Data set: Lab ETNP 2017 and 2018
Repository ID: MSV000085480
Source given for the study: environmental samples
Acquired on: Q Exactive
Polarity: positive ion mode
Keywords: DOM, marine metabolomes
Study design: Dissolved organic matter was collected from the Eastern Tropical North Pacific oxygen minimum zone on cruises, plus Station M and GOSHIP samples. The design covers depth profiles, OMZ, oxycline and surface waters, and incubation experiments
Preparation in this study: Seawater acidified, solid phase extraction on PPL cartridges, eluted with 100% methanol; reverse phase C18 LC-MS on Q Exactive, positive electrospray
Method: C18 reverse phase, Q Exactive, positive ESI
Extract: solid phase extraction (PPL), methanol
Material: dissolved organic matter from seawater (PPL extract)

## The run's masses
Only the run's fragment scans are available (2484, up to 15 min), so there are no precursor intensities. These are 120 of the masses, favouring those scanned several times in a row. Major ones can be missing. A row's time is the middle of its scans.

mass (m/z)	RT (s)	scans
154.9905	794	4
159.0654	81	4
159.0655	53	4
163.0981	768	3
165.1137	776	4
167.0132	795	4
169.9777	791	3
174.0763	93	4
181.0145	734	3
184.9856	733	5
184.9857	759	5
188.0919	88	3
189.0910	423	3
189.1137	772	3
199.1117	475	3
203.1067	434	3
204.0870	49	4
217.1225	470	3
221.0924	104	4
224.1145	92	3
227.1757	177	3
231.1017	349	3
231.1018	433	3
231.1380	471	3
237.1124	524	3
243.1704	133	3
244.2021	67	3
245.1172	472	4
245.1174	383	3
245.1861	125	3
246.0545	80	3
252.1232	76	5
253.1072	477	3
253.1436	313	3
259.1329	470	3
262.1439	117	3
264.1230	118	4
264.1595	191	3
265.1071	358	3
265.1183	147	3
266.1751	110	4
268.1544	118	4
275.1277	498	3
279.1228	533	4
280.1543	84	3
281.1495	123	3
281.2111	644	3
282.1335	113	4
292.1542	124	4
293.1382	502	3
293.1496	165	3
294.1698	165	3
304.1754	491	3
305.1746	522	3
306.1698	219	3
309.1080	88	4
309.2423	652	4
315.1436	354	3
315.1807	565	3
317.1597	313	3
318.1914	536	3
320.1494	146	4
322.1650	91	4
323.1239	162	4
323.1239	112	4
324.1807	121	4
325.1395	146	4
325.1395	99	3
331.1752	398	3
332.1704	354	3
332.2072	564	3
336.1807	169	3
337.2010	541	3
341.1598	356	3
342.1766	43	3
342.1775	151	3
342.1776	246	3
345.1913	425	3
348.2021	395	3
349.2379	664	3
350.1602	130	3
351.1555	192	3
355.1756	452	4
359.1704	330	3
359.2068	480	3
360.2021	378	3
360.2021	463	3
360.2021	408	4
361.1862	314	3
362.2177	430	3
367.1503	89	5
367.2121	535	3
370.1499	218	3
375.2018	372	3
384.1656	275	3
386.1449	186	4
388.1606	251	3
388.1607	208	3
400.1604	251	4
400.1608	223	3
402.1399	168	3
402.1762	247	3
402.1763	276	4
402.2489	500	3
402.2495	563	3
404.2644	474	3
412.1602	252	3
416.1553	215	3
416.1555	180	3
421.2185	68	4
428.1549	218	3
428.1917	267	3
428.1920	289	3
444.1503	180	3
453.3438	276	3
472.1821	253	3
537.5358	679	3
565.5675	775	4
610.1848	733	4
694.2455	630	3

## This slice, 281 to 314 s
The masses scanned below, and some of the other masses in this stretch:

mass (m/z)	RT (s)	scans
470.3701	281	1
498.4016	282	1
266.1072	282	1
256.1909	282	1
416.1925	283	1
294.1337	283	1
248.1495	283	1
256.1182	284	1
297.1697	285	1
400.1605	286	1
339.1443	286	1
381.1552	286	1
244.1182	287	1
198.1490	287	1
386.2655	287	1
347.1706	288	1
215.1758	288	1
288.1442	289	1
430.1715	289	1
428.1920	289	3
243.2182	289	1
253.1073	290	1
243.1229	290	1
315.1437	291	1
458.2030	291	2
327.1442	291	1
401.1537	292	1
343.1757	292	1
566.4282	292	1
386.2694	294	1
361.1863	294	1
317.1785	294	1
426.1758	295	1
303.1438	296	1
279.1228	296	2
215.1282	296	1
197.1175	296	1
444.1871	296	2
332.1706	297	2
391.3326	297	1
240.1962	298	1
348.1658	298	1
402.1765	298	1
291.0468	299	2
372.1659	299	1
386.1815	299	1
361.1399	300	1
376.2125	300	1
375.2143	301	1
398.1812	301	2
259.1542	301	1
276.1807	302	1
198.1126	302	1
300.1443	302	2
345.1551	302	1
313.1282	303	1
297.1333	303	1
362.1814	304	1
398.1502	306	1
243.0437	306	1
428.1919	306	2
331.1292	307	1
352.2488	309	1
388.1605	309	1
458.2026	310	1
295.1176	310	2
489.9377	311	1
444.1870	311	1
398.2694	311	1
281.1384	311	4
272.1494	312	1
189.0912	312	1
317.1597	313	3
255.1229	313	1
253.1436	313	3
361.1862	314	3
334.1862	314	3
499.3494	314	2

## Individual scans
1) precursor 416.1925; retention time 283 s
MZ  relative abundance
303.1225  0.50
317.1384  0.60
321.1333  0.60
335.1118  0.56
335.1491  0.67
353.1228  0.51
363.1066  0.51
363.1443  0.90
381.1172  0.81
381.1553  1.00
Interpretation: Ion C19H30NO9+, likely [M+NH4]+ of C19H26O9; structure open.
Fragment ions: 303.1225 C17H19O5+ | 317.1384 C18H21O5+ | 321.1333 C17H21O6+ | 335.1118 C17H19O7+ | 335.1491 C18H23O6+ | 353.1228 C17H21O8+ | 363.1443 C19H23O7+ (2 H2O + NH3 lost) | 381.1553 C19H25O8+ (H2O + NH3 lost)

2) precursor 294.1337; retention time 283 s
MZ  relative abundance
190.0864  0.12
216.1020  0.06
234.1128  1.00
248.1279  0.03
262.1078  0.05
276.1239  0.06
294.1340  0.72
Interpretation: Ion C15H20NO5+, likely [M+H]+ of C15H19NO5; structure open.
Fragment ions: 190.0864 C11H12NO2+ | 216.1020 C13H14NO2+ (C2H6O3 lost) | 234.1128 C13H16NO3+ (C2H4O2 lost) | 262.1078 C14H16NO4+ (CH4O lost) | 276.1239 C15H18NO4+ (H2O lost) | 294.1340 precursor

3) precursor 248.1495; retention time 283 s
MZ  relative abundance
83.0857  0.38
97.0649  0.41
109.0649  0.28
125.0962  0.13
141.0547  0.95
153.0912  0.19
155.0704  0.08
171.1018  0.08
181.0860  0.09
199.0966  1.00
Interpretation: Ion C11H22NO5+, likely [M+NH4]+ of C11H18O5; structure open.
Fragment ions: 83.0857 C6H11+ | 97.0649 C6H9O+ | 109.0649 C7H9O+ | 125.0962 C8H13O+ | 153.0912 C9H13O2+ | 155.0704 C8H11O3+ | 171.1018 C9H15O3+ (C2H7NO2 lost) | 181.0860 C10H13O3+ | 199.0966 C10H15O4+

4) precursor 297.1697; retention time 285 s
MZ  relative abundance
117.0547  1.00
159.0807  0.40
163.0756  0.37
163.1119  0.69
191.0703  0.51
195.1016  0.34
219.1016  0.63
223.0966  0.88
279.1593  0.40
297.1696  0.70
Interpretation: Ion formula C16H25O5+; adduct and structure open.
Fragment ions: 117.0547 C5H9O3+ | 159.0807 C11H11O+ | 163.0756 C10H11O2+ | 163.1119 C11H15O+ | 195.1016 C11H15O3+ | 219.1016 C13H15O3+ | 223.0966 C12H15O4+ (C4H10O lost) | 279.1593 C16H23O4+ (H2O lost) | 297.1696 precursor

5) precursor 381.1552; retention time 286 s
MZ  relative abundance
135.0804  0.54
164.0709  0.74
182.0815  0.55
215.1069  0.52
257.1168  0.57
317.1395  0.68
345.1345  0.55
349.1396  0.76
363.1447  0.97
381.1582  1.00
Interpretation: Elutes with scan 1, and the two masses fit one molecule, C19H26O9, as [M+NH4]+ there and [M+H-H2O]+ here. The ion is then C19H25O8+.
Fragment ions: 135.0804 C9H11O+ | 215.1069 C14H15O2+ | 257.1168 C16H17O3+ | 317.1395 C18H21O5+ (CH2O2 + H2O lost) | 345.1345 C19H21O6+ (2 H2O lost) | 363.1447 C19H23O7+ (H2O lost) | 381.1582 precursor

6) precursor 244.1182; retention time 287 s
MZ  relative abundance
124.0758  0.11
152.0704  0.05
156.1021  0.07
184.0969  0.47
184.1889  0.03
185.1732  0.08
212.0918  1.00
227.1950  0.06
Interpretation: Ion C11H18NO5+, likely [M+H]+ of C11H17NO5; structure open.
Fragment ions: 124.0758 C7H10NO+ | 152.0704 C8H10NO2+ (C3H8O3 lost) | 156.1021 C8H14NO2+ (C3H4O3 lost) | 184.0969 C9H14NO3+ (C2H4O2 lost) | 212.0918 C10H14NO4+ (CH4O lost)

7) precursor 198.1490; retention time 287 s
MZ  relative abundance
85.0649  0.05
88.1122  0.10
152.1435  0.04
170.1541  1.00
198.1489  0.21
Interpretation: Ion formula C11H20NO2+; adduct and structure open.
Fragment ions: 85.0649 C5H9O+ | 88.1122 C5H14N+ | 152.1435 C10H18N+ (CH2O2 lost) | 170.1541 C10H20NO+ (CO lost) | 198.1489 precursor

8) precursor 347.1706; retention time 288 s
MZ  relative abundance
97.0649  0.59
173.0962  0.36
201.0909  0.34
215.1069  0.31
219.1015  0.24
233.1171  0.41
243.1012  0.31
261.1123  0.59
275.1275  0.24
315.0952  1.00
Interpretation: Small ions: 97.0649 C6H9O+.

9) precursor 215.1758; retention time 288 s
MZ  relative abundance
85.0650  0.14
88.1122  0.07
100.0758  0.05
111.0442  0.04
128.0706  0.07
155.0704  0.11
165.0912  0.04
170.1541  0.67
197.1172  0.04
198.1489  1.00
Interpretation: Ion formula C11H23N2O2+; adduct and structure open.
Fragment ions: 85.0650 C5H9O+ | 88.1122 C5H14N+ | 100.0758 C5H10NO+ | 111.0442 C6H7O2+ | 128.0706 C6H10NO2+ (C5H13N lost) | 170.1541 C10H20NO+ (CH3NO lost) | 198.1489 C11H20NO2+ (NH3 lost)

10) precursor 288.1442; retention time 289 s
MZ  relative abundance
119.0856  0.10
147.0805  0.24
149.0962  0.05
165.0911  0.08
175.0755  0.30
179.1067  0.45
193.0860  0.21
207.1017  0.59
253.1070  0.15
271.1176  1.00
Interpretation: Ion C13H22NO6+, likely [M+NH4]+ of C13H18O6; structure open.
Fragment ions: 119.0856 C9H11+ | 147.0805 C10H11O+ | 149.0962 C10H13O+ | 165.0911 C10H13O2+ | 175.0755 C11H11O2+ | 179.1067 C11H15O2+ | 193.0860 C11H13O3+ | 207.1017 C12H15O3+ | 253.1070 C13H17O5+ (H2O + NH3 lost) | 271.1176 C13H19O6+ (NH3 lost)

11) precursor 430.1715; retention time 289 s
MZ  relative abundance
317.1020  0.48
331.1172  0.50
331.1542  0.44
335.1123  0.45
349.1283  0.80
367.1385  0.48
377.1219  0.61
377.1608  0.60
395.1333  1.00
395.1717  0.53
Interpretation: Ion C19H28NO10+, likely [M+NH4]+ of C19H24O10; structure open.
Fragment ions: 317.1020 C17H17O6+ | 331.1172 C18H19O6+ | 335.1123 C17H19O7+ | 349.1283 C18H21O7+ | 367.1385 C18H23O8+ (CH5NO2 lost) | 377.1219 C19H21O8+ (2 H2O + NH3 lost) | 395.1333 C19H23O9+ (H2O + NH3 lost)

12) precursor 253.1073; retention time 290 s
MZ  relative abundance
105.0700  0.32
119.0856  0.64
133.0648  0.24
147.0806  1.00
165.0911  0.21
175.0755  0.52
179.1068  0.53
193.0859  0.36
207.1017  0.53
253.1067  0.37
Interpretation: Comes out with scan 10, and the two masses fit one molecule, C13H18O6, as [M+NH4]+ there and [M+H-H2O]+ here. So this ion is probably C13H17O5+.
Fragment ions: 105.0700 C8H9+ | 119.0856 C9H11+ | 133.0648 C9H9O+ | 147.0806 C10H11O+ | 165.0911 C10H13O2+ (C3H4O3 lost) | 175.0755 C11H11O2+ (C2H6O3 lost) | 179.1068 C11H15O2+ (C2H2O3 lost) | 193.0859 C11H13O3+ (C2H4O2 lost) | 207.1017 C12H15O3+ (CH2O2 lost) | 253.1067 precursor

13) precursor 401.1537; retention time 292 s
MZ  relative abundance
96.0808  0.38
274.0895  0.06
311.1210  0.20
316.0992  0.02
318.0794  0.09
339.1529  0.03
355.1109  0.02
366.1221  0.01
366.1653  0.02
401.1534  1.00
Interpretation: Tentative composition C21H25N2O4S+.
Fragment ions: 96.0808 C6H10N+ | 274.0895 C15H16NO2S+ | 311.1210 C18H19N2OS+ (C3H6O3 lost) | 316.0992 C17H18NO3S+ (C4H7NO lost) | 318.0794 C16H16NO4S+ (C5H9N lost) | 339.1529 C20H23N2OS+ (CH2O3 lost) | 355.1109 C19H19N2O3S+ (C2H6O lost) | 401.1534 precursor

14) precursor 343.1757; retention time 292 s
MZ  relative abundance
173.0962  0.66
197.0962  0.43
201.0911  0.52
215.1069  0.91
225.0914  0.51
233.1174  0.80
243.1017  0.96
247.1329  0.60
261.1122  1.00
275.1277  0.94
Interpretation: Ion C17H27O7+, likely [M+H]+ of C17H26O7; structure open.
Fragment ions: 173.0962 C12H13O+ | 197.0962 C14H13O+ | 215.1069 C14H15O2+ | 225.0914 C15H13O2+ | 233.1174 C14H17O3+ | 243.1017 C15H15O3+ | 247.1329 C15H19O3+ | 261.1122 C15H17O4+ | 275.1277 C16H19O4+

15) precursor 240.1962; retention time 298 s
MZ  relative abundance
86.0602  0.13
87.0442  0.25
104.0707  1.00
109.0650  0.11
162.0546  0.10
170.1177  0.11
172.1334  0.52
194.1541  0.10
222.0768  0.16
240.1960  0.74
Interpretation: Ion C14H26NO2+, likely [M+H]+ of C14H25NO2; structure open.
Possible structures for C14H25NO2 [M+H]+ (probability): CC(C)=CCN(CC=C(C)C)CCCC(=O)O (in silico) (0.11) | none of these (0.89)
Fragment ions: 86.0602 C4H8NO+ | 87.0442 C4H7O2+ | 104.0707 C4H10NO2+ | 109.0650 C7H9O+ | 170.1177 C9H16NO2+ (C5H10 lost) | 172.1334 C9H18NO2+ (C5H8 lost) | 194.1541 C12H20NO+ (C2H6O lost) | 240.1960 precursor

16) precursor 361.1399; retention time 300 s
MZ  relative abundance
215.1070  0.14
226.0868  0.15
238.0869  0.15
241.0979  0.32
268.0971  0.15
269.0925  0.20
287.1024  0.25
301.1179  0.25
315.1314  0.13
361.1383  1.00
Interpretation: Ion C18H21N2O6+, likely [M+H]+ of C18H20N2O6; structure open.
Fragment ions: 215.1070 C14H15O2+ | 226.0868 C14H12NO2+ | 238.0869 C15H12NO2+ | 241.0979 C14H13N2O2+ | 268.0971 C16H14NO3+ (C2H7NO3 lost) | 269.0925 C15H13N2O3+ (C3H8O3 lost) | 287.1024 C15H15N2O4+ (C3H6O2 lost) | 301.1179 C16H17N2O4+ (C2H4O2 lost) | 361.1383 precursor

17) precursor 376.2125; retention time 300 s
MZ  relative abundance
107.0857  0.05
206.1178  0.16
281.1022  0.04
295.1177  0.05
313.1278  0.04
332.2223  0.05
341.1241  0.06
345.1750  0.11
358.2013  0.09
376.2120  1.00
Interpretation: Ion C21H30NO5+, likely [M+H]+ of C21H29NO5; structure open. This scan alone may not settle the call.
Fragment ions: 107.0857 C8H11+ | 206.1178 C12H16NO2+ | 332.2223 C20H30NO3+ (CO2 lost) | 358.2013 C21H28NO4+ (H2O lost) | 376.2120 precursor

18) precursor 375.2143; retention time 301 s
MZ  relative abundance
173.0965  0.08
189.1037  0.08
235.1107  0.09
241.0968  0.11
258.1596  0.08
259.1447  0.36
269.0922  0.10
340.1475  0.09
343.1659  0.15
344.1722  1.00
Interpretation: Losses from the precursor: CH5N to 344.1722.

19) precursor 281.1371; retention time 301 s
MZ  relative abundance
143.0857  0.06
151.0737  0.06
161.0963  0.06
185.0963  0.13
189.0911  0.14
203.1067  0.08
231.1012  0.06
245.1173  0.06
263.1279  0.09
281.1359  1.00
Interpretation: Small ions: 143.0857 C11H11+.

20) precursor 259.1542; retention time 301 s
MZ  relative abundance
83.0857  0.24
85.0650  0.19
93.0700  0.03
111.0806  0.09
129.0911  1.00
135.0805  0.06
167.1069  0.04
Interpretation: Ion C13H23O5+, likely [M+H]+ of C13H22O5; structure open.
Possible structures (probability): ascr#1, CC(CCCCC(=O)O)OC1OC(C)C(O)CC1O as [M+H-H2O]+ (0.19) | CC(=O)C=CCC(C)OC1OC(C)C(O)CC1O as [M+H]+ (0.05) | none of these (0.76)
Fragment ions: 83.0857 C6H11+ | 85.0650 C5H9O+ | 111.0806 C7H11O+ | 129.0911 C7H13O2+ | 135.0805 C9H11O+ | 167.1069 C10H15O2+ (C3H8O3 lost)

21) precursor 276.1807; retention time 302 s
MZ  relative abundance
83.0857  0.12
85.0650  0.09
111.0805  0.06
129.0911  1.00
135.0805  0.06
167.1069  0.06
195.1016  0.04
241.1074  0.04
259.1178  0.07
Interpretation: Appears at about the same time as scan 20, and together they fit one molecule, C13H22O5, as [M+H]+ there and [M+NH4]+ here. So this ion is probably C13H26NO5+.
Fragment ions: 83.0857 C6H11+ | 85.0650 C5H9O+ | 111.0805 C7H11O+ | 129.0911 C7H13O2+ | 135.0805 C9H11O+ | 167.1069 C10H15O2+

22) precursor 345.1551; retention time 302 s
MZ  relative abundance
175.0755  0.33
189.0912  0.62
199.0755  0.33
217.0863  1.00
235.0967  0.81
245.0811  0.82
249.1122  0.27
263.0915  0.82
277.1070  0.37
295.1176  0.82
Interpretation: Ion C16H25O8+, likely [M+H]+ of C16H24O8; structure open. Likely class: Carboxylic acids and derivatives.
Fragment ions: 175.0755 C11H11O2+ | 189.0912 C12H13O2+ | 199.0755 C13H11O2+ | 217.0863 C13H13O3+ | 235.0967 C13H15O4+ | 245.0811 C14H13O4+ | 249.1122 C14H17O4+ | 263.0915 C14H15O5+ | 277.1070 C15H17O5+ | 295.1176 C15H19O6+

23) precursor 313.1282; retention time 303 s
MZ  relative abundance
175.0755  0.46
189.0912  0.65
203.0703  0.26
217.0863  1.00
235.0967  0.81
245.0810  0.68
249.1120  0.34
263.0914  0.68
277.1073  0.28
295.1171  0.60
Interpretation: Ion formula C15H21O7+; adduct and structure open.
Fragment ions: 175.0755 C11H11O2+ | 189.0912 C12H13O2+ | 203.0703 C12H11O3+ | 217.0863 C13H13O3+ | 235.0967 C13H15O4+ (C2H6O3 lost) | 245.0810 C14H13O4+ | 249.1120 C14H17O4+ (CH2O2 + H2O lost) | 263.0914 C14H15O5+ | 277.1073 C15H17O5+ (2 H2O lost) | 295.1171 C15H19O6+ (H2O lost)

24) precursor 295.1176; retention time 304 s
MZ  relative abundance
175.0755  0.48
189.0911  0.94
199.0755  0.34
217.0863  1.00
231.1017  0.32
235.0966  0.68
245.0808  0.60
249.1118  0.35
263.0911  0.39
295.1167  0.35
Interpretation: Ion formula C15H19O6+; adduct and structure open.
Fragment ions: 175.0755 C11H11O2+ | 189.0911 C12H13O2+ | 199.0755 C13H11O2+ | 217.0863 C13H13O3+ (C2H6O3 lost) | 231.1017 C14H15O3+ (CH2O2 + H2O lost) | 235.0966 C13H15O4+ (C2H4O2 lost) | 245.0808 C14H13O4+ | 249.1118 C14H17O4+ (CH2O2 lost) | 263.0911 C14H15O5+ (CH4O lost) | 295.1167 precursor

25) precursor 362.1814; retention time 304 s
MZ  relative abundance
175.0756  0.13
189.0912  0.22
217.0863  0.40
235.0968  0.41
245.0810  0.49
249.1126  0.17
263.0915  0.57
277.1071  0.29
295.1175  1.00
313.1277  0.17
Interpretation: Elutes with scan 22, and together they fit one molecule, C16H24O8, as [M+H]+ there and [M+NH4]+ here. So this ion is probably C16H28NO8+.
Fragment ions: 175.0756 C11H11O2+ | 189.0912 C12H13O2+ | 217.0863 C13H13O3+ | 235.0968 C13H15O4+ | 245.0810 C14H13O4+ | 249.1126 C14H17O4+ | 263.0915 C14H15O5+ | 277.1071 C15H17O5+ | 295.1175 C15H19O6+ | 313.1277 C15H21O7+

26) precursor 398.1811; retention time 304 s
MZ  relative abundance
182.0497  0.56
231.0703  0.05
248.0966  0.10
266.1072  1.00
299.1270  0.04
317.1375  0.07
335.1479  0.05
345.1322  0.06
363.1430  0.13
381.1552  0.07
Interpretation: Ion formula C19H28NO8+; adduct and structure open. This scan alone may not settle the call. Some main peaks are unassigned, so the spectrum may be mixed.

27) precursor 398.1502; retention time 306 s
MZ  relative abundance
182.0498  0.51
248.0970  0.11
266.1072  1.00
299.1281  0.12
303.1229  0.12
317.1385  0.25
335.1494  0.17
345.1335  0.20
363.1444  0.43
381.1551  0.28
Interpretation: [M+H]+ of C16H23N5O5S; a weak lead is 2-Methylthioribosyl-trans-zeatin, CSc1nc(NCC=C(C)CO)c2ncn(C3OC(CO)C(O)C3O)c2n1 or something close to it.

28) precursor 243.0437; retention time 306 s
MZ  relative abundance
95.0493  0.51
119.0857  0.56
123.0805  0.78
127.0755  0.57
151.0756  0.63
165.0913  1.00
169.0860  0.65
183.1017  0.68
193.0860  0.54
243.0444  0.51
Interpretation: Small ions: 151.0756 C9H11O2+, 127.0755 C7H11O2+, 123.0805 C8H11O+, 119.0857 C9H11+, 95.0493 C6H7O+.

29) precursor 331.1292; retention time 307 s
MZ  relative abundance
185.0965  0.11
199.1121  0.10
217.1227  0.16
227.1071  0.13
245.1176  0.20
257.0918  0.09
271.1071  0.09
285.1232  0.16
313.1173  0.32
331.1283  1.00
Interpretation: Ion C17H19N2O5+, likely [M+H]+ of C17H18N2O5; structure open.
Fragment ions: 185.0965 C13H13O+ | 199.1121 C14H15O+ | 217.1227 C14H17O2+ | 227.1071 C15H15O2+ | 245.1176 C15H17O3+ (C2H2N2O2 lost) | 257.0918 C14H13N2O3+ (C3H6O2 lost) | 271.1071 C15H15N2O3+ (C2H4O2 lost) | 285.1232 C16H17N2O3+ (CH2O2 lost) | 313.1173 C17H17N2O4+ (H2O lost) | 331.1283 precursor

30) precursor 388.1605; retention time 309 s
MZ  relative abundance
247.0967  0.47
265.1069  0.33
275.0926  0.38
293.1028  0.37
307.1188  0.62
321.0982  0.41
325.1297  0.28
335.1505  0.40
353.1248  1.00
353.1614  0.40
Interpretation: Ion C17H26NO9+, likely [M+NH4]+ of C17H22O9; structure open. Likely class: Prenol lipids.
Fragment ions: 247.0967 C14H15O4+ | 265.1069 C14H17O5+ | 293.1028 C15H17O6+ | 307.1188 C16H19O6+ | 321.0982 C16H17O7+

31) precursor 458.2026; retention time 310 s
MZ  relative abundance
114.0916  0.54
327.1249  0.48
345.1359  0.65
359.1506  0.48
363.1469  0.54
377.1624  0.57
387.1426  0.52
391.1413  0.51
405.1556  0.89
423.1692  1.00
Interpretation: Ion formula C21H32NO10+; adduct and structure open. Another ion of the same compound would help confirm this.

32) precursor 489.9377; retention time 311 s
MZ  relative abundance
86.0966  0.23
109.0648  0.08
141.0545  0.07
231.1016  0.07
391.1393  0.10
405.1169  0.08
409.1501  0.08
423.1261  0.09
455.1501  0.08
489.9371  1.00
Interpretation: Small ions: 141.0545 C7H9O3+, 109.0648 C7H9O+, 86.0966 C5H12N+. Often a marker: 86.0966 (leucine or isoleucine immonium); isomers are possible.

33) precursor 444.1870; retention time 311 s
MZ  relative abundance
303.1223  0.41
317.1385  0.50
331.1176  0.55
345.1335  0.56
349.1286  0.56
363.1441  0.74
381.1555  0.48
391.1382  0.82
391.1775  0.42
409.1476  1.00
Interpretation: Ion C20H30NO10+, likely [M+NH4]+ of C20H26O10; structure open.
Fragment ions: 303.1223 C17H19O5+ | 317.1385 C18H21O5+ | 331.1176 C18H19O6+ | 345.1335 C19H21O6+ | 349.1286 C18H21O7+ | 363.1441 C19H23O7+ | 381.1555 C19H25O8+ (CH5NO2 lost) | 391.1382 C20H23O8+ (2 H2O + NH3 lost)

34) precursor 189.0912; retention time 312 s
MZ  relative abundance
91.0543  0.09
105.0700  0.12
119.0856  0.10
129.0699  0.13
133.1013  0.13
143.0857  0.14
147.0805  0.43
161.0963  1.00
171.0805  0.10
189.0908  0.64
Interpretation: Ion formula C12H13O2+; adduct and structure open.
Fragment ions: 91.0543 C7H7+ (C5H6O2 lost) | 105.0700 C8H9+ (C4H4O2 lost) | 119.0856 C9H11+ (C3H2O2 lost) | 129.0699 C10H9+ (C2H4O2 lost) | 133.1013 C10H13+ (C2O2 lost) | 143.0857 C11H11+ (CH2O2 lost) | 147.0805 C10H11O+ (C2H2O lost) | 161.0963 C11H13O+ (CO lost) | 171.0805 C12H11O+ (H2O lost) | 189.0908 precursor

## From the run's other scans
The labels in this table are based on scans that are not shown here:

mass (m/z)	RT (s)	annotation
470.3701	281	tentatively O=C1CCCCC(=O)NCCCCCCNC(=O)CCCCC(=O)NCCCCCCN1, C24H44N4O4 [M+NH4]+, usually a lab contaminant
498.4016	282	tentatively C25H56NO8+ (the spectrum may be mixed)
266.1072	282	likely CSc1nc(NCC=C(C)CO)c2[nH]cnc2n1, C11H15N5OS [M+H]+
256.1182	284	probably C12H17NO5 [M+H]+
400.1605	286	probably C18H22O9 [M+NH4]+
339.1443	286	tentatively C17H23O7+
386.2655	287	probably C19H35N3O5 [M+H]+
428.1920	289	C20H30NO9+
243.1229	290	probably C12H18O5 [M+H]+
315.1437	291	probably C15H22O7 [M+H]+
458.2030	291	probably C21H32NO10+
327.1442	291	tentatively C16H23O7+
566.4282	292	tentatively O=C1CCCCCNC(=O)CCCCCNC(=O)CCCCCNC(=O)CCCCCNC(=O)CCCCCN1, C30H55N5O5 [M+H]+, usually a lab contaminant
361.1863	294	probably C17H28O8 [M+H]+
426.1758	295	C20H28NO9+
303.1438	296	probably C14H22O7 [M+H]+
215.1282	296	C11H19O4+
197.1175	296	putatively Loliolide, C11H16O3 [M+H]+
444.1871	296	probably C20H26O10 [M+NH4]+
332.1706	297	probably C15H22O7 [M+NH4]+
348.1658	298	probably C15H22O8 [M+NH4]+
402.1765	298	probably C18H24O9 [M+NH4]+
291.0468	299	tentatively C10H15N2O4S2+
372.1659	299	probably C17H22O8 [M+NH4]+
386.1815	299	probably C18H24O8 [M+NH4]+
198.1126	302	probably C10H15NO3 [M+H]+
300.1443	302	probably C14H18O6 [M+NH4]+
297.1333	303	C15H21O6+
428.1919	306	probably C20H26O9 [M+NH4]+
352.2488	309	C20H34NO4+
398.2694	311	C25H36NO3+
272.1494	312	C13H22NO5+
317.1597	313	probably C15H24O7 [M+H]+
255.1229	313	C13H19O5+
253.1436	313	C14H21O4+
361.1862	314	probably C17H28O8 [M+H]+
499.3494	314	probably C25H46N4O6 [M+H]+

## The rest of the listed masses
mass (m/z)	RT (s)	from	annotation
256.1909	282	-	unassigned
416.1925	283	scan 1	probably C19H26O9 [M+NH4]+
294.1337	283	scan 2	probably C15H19NO5 [M+H]+
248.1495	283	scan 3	probably C11H18O5 [M+NH4]+
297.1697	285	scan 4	C16H25O5+
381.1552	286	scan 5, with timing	probably [M+H-H2O]+ of the molecule that gives 416.1925 (C19H26O9)
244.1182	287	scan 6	probably C11H17NO5 [M+H]+
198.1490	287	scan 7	C11H20NO2+
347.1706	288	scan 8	unassigned
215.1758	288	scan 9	C11H23N2O2+
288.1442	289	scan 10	probably C13H18O6 [M+NH4]+
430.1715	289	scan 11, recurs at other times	probably C19H24O10 [M+NH4]+ (perhaps background, or a peak's tail)
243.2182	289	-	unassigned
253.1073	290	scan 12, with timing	probably [M+H-H2O]+ of the molecule that gives 288.1442 (C13H18O6)
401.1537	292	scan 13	tentatively C21H25N2O4S+
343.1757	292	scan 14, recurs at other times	probably C17H26O7 [M+H]+ (perhaps background, or a peak's tail)
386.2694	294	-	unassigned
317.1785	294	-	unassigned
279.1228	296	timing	probably [M+H-2H2O]+ of the molecule that gives 332.1706 (C15H22O7)
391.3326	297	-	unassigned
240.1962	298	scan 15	probably C14H25NO2 [M+H]+
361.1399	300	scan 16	probably C18H20N2O6 [M+H]+
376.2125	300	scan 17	probably C21H29NO5 [M+H]+
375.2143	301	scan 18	unassigned
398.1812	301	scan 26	probably C19H28NO8+ (the spectrum may be mixed)
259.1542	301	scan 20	probably C13H22O5 [M+H]+
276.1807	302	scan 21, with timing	probably [M+NH4]+ of the molecule that gives 259.1542 (C13H22O5)
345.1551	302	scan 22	probably C16H24O8 [M+H]+
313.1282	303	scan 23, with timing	probably [M+H-H2O]+ of the molecule that gives 348.1658 (C15H22O8)
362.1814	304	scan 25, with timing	probably [M+NH4]+ of the molecule that gives 345.1551 (C16H24O8)
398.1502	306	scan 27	tentatively 2-Methylthioribosyl-trans-zeatin or an isomer, C16H23N5O5S [M+H]+
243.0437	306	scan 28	unassigned
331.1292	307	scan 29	probably C17H18N2O5 [M+H]+
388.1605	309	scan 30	probably C17H22O9 [M+NH4]+
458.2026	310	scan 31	probably C21H32NO10+
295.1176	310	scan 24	C15H19O6+
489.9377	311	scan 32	unassigned
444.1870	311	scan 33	probably C20H26O10 [M+NH4]+
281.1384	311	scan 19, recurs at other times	unassigned (perhaps background, or a peak's tail)
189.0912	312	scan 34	C12H13O2+
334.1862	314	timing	probably [M+NH4]+ of the molecule that gives 317.1597 (C15H24O7)

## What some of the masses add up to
- At 283 s, 2 masses probably come from one molecule, C19H26O9: 416.1925 [M+NH4]+ and 381.1552 [M+H-H2O]+.
- At 289 s, 2 masses probably come from one molecule, C13H18O6: 288.1442 [M+NH4]+ and 253.1073 [M+H-H2O]+.
- At 297 s, 2 masses probably come from one molecule, C15H22O7: 332.1706 [M+NH4]+ and 279.1228 [M+H-2H2O]+.
- At 298 s, 2 masses probably come from one molecule, C15H22O8: 348.1658 [M+NH4]+ and 313.1282 [M+H-H2O]+.
- At 301 s, 2 masses probably come from one molecule, C13H22O5: 259.1542 [M+H]+ and 276.1807 [M+NH4]+.
- At 302 s, 2 masses probably come from one molecule, C16H24O8: 345.1551 [M+H]+ and 362.1814 [M+NH4]+.
- At 313 s, 2 masses probably come from one molecule, C15H24O7: 317.1597 [M+H]+ and 334.1862 [M+NH4]+.